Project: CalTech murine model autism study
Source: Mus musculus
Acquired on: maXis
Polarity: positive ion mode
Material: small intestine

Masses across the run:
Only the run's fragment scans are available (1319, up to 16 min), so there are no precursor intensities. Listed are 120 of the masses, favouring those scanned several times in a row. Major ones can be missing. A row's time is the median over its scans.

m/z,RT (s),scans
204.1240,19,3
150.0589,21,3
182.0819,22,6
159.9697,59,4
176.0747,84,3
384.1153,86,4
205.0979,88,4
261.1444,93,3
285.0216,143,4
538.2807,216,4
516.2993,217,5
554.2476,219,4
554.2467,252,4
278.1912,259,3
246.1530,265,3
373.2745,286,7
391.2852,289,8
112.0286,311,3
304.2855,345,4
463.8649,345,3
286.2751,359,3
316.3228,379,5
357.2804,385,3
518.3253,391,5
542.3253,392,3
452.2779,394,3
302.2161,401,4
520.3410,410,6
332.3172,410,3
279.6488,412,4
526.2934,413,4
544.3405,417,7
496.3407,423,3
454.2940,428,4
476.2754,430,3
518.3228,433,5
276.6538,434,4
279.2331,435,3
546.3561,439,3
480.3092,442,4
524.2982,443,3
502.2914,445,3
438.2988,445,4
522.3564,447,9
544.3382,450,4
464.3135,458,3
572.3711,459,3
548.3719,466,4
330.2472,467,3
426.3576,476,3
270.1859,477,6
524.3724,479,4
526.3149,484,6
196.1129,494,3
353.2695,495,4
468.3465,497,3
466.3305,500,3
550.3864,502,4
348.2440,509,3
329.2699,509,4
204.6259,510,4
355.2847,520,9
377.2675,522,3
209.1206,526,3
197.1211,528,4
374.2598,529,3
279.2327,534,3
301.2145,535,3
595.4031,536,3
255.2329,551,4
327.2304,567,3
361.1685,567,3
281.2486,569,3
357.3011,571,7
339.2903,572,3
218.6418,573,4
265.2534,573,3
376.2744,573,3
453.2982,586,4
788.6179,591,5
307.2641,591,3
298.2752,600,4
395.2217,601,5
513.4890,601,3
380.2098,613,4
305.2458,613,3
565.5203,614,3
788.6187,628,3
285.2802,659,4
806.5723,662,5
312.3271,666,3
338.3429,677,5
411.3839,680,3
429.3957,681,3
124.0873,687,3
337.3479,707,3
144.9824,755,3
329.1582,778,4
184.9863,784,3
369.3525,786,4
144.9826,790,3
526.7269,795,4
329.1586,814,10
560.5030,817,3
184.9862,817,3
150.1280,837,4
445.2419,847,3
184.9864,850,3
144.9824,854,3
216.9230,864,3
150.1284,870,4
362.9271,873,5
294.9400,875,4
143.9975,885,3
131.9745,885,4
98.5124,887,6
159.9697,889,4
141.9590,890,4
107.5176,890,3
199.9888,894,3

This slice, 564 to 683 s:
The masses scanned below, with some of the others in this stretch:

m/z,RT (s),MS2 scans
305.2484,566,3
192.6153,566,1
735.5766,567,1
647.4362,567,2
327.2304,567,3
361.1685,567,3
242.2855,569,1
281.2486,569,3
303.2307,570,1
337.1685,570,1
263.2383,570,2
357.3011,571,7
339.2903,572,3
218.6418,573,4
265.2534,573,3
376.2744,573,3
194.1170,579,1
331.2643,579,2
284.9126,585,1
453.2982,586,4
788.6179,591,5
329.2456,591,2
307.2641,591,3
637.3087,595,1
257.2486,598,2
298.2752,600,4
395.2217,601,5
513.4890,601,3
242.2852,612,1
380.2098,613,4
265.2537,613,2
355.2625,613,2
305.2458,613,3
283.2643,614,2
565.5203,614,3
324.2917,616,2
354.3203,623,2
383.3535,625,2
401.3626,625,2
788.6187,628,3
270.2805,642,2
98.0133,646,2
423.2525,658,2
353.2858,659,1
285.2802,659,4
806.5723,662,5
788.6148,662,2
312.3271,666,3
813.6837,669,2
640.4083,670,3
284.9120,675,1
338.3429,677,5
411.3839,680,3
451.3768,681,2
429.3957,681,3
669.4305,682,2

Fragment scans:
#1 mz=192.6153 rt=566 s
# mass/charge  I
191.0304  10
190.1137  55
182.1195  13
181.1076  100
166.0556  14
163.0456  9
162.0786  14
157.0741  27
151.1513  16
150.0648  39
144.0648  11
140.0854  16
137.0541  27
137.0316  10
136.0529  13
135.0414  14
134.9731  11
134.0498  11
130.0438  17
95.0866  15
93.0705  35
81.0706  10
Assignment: Unassigned.

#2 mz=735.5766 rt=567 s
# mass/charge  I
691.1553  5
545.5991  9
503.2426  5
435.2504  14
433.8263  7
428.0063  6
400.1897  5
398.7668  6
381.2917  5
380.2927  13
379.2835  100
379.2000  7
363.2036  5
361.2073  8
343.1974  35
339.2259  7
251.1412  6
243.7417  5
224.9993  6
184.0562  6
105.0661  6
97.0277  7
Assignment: Best ion formula, uncertain: C42H80NaO8+. A better scan would help confirm this.
Peak formulas, by exact mass:
379.2835 C21H40NaO4+
363.2036 C17H31O8+

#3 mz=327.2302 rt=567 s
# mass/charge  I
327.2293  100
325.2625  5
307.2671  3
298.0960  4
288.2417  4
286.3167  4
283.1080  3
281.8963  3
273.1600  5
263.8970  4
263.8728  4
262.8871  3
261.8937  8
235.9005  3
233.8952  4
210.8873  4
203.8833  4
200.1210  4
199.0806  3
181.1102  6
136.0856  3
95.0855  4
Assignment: Composition C20H32NaO2+; not identified further. This ion alone may not settle the call.

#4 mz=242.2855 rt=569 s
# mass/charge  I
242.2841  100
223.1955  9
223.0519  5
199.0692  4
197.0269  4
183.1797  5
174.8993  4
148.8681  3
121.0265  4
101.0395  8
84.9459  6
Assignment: Composition C16H36N+; not identified further. A better scan would help confirm this.

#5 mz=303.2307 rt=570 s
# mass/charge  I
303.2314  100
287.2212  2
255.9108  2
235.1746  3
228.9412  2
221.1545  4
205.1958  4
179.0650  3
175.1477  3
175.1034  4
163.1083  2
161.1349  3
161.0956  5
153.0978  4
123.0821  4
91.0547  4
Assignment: Best ion formula, uncertain: C20H31O2+. A better scan would help confirm this.

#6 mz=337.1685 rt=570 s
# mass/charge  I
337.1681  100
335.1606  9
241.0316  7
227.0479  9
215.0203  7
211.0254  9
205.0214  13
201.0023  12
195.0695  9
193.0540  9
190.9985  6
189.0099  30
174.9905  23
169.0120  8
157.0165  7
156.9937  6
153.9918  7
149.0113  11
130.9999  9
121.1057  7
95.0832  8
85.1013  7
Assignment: Fragments with one fitting formula: 85.1013 C6H13+.

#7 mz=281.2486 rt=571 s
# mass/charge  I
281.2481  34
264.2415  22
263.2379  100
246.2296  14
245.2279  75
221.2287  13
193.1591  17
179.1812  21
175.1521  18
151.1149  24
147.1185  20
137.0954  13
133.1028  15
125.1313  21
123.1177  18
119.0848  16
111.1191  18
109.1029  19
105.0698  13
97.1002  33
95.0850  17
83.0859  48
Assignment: A weak lead: FA 18:2, C18H32O2, [M+H]+. A better scan would help confirm this.
Peak formulas, by exact mass:
281.2481 C18H33O2+ precursor
263.2379 C18H31O+ (loss of H2O)
245.2279 C18H29+ (loss of 2 H2O)
193.1591 C13H21O+ (loss of C5H12O)
123.1177 C9H15+
105.0698 C8H9+
95.0850 C7H11+
83.0859 C6H11+

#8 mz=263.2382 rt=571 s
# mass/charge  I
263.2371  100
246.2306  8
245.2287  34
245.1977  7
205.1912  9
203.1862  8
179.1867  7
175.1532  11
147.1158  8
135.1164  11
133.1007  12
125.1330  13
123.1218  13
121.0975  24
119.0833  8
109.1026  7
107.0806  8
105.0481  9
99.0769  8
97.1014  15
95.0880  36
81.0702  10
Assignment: Composition C18H31O+; not identified further.

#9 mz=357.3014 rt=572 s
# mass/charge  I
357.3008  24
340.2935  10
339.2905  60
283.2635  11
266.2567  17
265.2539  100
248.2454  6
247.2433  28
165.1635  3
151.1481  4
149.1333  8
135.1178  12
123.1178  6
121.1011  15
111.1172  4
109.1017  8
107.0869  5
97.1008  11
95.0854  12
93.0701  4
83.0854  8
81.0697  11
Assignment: MG 18:1, C21H40O4, [M+H]+ (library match).
Peak formulas, by exact mass:
357.3008 C21H41O4+ precursor
339.2905 C21H39O3+ (loss of H2O)
283.2635 C18H35O2+ (loss of C3H6O2)
265.2539 C18H33O+ (loss of C3H8O3)
247.2433 C18H31+
165.1635 C12H21+
151.1481 C11H19+
149.1333 C11H17+
135.1178 C10H15+
123.1178 C9H15+
121.1011 C9H13+
111.1172 C8H15+
109.1017 C8H13+
107.0869 C8H11+
97.1008 C7H13+
95.0854 C7H11+
93.0701 C7H9+
83.0854 C6H11+
81.0697 C6H9+

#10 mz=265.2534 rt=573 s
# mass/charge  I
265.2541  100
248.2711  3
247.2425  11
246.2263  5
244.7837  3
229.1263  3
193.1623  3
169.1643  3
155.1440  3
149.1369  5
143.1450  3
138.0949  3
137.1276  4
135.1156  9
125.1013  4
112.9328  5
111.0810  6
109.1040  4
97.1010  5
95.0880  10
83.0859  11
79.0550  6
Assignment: Probably FA 18:1, C18H34O2, as [M+H-H2O]+.

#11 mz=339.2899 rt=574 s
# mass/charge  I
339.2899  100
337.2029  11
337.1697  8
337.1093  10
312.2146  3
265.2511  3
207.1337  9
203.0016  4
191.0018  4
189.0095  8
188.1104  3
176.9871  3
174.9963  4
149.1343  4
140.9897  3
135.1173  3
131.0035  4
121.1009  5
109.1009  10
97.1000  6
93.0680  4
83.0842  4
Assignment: Appears at about the same time as scan 9, and the two masses fit one molecule, C21H40O4, as [M+H]+ there and [M+H-H2O]+ here. The ion is then C21H39O3+.

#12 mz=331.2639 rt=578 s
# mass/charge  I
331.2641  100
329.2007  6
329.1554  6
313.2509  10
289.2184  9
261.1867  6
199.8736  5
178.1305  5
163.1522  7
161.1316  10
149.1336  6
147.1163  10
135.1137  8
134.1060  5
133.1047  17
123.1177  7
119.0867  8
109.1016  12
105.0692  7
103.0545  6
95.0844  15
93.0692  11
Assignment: Composition C22H35O2+; not identified further.

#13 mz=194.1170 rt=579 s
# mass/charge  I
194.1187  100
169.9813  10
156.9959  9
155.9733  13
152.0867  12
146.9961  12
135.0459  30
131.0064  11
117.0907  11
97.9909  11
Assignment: Best ion formula, uncertain: C11H16NO2+. A better scan would help confirm this.

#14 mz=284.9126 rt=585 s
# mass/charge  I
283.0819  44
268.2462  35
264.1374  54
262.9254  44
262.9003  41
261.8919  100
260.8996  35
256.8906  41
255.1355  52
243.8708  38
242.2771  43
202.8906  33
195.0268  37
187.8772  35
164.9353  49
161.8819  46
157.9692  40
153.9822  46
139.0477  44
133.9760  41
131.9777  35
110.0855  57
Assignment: Likely inorganic or metal-containing ion.

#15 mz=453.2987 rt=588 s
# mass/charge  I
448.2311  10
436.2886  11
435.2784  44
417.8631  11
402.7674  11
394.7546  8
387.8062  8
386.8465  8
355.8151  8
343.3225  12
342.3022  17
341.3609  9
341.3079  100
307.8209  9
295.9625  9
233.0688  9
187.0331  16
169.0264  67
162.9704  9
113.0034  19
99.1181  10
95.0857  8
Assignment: Likely CCCCCCCCCCCCCCCCCC(=O)OCC(O)COP(=O)(O)OC or a close isomer (C22H45O7P, [M+H]+).
Peak formulas, by exact mass:
343.3225 C21H43O3+
341.3079 C21H41O3+
169.0264 C4H10O5P+
99.1181 C7H15+
95.0857 C7H11+

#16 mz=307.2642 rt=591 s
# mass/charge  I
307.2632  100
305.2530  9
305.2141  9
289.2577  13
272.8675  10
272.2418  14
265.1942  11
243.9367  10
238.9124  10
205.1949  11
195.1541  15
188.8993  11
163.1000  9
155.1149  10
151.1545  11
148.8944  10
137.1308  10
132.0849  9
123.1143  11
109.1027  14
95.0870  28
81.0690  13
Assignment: Best ion formula, uncertain: C20H35O2+.

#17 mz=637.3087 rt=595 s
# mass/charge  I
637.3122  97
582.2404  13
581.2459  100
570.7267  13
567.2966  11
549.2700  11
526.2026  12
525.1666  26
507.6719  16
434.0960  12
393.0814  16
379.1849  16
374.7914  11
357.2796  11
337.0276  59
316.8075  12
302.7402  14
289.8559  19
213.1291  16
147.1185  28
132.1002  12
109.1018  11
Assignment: Precursor loses C4H8 to 581.2459. Fragments with one fitting formula: 109.1018 C8H13+.

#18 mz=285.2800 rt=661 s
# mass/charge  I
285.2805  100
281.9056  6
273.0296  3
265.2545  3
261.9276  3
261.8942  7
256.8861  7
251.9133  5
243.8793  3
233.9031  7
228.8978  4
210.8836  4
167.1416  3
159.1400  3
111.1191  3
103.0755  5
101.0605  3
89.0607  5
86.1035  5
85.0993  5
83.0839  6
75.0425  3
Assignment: Best ion formula, uncertain: C18H37O2+.

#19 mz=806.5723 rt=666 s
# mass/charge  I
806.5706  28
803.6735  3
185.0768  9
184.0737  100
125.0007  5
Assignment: Ion C46H81NO8P+, likely [M+H]+ of C46H80NO8P; structure open. A better scan would help confirm this.
Peak formulas, by exact mass:
806.5706 C46H81NO8P+ precursor
184.0737 C5H15NO4P+
125.0007 C2H6O4P+

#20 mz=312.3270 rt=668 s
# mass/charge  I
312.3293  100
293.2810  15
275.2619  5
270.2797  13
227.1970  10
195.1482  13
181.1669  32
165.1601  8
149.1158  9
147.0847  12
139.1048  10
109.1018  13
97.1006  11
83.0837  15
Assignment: Precursor loses C3H6 to 270.2797. Fragments with one fitting formula: 109.1018 C8H13+.

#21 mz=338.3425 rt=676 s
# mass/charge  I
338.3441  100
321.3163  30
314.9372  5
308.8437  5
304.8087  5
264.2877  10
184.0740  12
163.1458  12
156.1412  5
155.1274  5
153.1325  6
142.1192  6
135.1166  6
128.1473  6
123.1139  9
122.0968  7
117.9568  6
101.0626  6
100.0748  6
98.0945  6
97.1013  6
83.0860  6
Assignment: Precursor loses NH3 to 321.3163. Fragments with one fitting formula: 135.1166 C10H15+, 122.0968 C8H12N+, 97.1013 C7H13+, 83.0860 C6H11+.

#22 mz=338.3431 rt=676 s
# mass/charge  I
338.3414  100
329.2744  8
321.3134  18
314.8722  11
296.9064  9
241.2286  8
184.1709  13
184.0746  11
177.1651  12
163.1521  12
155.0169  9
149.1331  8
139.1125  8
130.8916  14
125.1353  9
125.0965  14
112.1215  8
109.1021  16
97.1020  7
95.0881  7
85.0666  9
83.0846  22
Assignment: Fragments with one fitting formula: 139.1125 C9H15O+, 125.0965 C8H13O+, 109.1021 C8H13+, 97.1020 C7H13+.

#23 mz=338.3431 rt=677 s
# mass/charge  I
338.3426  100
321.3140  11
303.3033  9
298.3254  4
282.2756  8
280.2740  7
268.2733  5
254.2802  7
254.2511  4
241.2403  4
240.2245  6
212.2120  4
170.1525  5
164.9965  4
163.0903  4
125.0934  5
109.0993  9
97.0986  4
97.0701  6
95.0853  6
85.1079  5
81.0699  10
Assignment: Best ion formula, uncertain: C22H44NO+.

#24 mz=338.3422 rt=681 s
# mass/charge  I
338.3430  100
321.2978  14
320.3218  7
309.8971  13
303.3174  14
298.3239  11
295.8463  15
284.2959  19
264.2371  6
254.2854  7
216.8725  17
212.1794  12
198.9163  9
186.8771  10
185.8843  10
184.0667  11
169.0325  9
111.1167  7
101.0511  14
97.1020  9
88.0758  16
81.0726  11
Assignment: Best ion formula, uncertain: C22H44NO+.

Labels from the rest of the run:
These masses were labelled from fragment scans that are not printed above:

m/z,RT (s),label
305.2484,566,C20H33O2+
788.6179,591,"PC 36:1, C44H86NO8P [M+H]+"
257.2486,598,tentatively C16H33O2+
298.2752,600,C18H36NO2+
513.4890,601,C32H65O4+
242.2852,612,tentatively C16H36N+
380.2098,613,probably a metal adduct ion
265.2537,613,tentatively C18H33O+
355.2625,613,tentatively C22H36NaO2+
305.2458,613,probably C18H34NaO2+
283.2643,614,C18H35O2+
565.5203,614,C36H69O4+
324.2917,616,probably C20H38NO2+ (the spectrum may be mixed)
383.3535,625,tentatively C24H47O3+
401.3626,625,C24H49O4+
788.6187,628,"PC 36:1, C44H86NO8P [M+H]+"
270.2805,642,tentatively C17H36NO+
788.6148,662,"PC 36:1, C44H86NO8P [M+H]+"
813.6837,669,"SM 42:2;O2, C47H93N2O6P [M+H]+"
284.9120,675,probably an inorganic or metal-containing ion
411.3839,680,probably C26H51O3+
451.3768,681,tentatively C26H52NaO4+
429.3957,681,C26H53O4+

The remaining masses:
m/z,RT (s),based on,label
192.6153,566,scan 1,not assigned
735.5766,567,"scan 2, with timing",probably [2M+Na]+ of the molecule that gives 357.3011 (putatively MG 18:1)
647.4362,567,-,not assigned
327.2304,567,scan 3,probably C20H32NaO2+
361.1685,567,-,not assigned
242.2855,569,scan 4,probably C16H36N+
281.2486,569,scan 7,"tentatively FA 18:2, C18H32O2 [M+H]+"
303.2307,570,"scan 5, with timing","tentatively C20H31O2+, though it may just be [M+Na]+ of the molecule that gives 281.2486 (tentatively FA 18:2)"
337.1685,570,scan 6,not assigned
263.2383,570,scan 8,probably C18H31O+
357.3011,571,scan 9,"putatively MG 18:1, C21H40O4 [M+H]+"
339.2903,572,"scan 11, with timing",probably [M+H-H2O]+ of the molecule that gives 357.3011 (putatively MG 18:1)
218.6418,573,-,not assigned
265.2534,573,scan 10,"likely FA 18:1, C18H34O2 [M+H-H2O]+"
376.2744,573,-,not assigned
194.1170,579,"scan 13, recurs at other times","tentatively C11H16NO2+ (perhaps background, or a peak's tail)"
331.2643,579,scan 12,probably C22H35O2+
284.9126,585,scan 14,probably an inorganic or metal-containing ion
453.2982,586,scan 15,"likely CCCCCCCCCCCCCCCCCC(=O)OCC(O)COP(=O)(O)OC or an isomer, C22H45O7P [M+H]+"
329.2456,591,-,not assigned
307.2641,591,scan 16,tentatively C20H35O2+
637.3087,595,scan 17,not assigned
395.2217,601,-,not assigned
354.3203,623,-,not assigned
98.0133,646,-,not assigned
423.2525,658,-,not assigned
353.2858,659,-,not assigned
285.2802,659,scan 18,tentatively C18H37O2+
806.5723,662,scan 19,probably C46H80NO8P [M+H]+
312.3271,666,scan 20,not assigned
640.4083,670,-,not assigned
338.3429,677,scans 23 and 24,tentatively C22H44NO+
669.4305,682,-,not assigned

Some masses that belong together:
- At 571 s, 3 masses probably come from one molecule, putatively MG 18:1 (C21H40O4): 357.3011 [M+H]+, 339.2903 [M+H-H2O]+ and 735.5766 [2M+Na]+.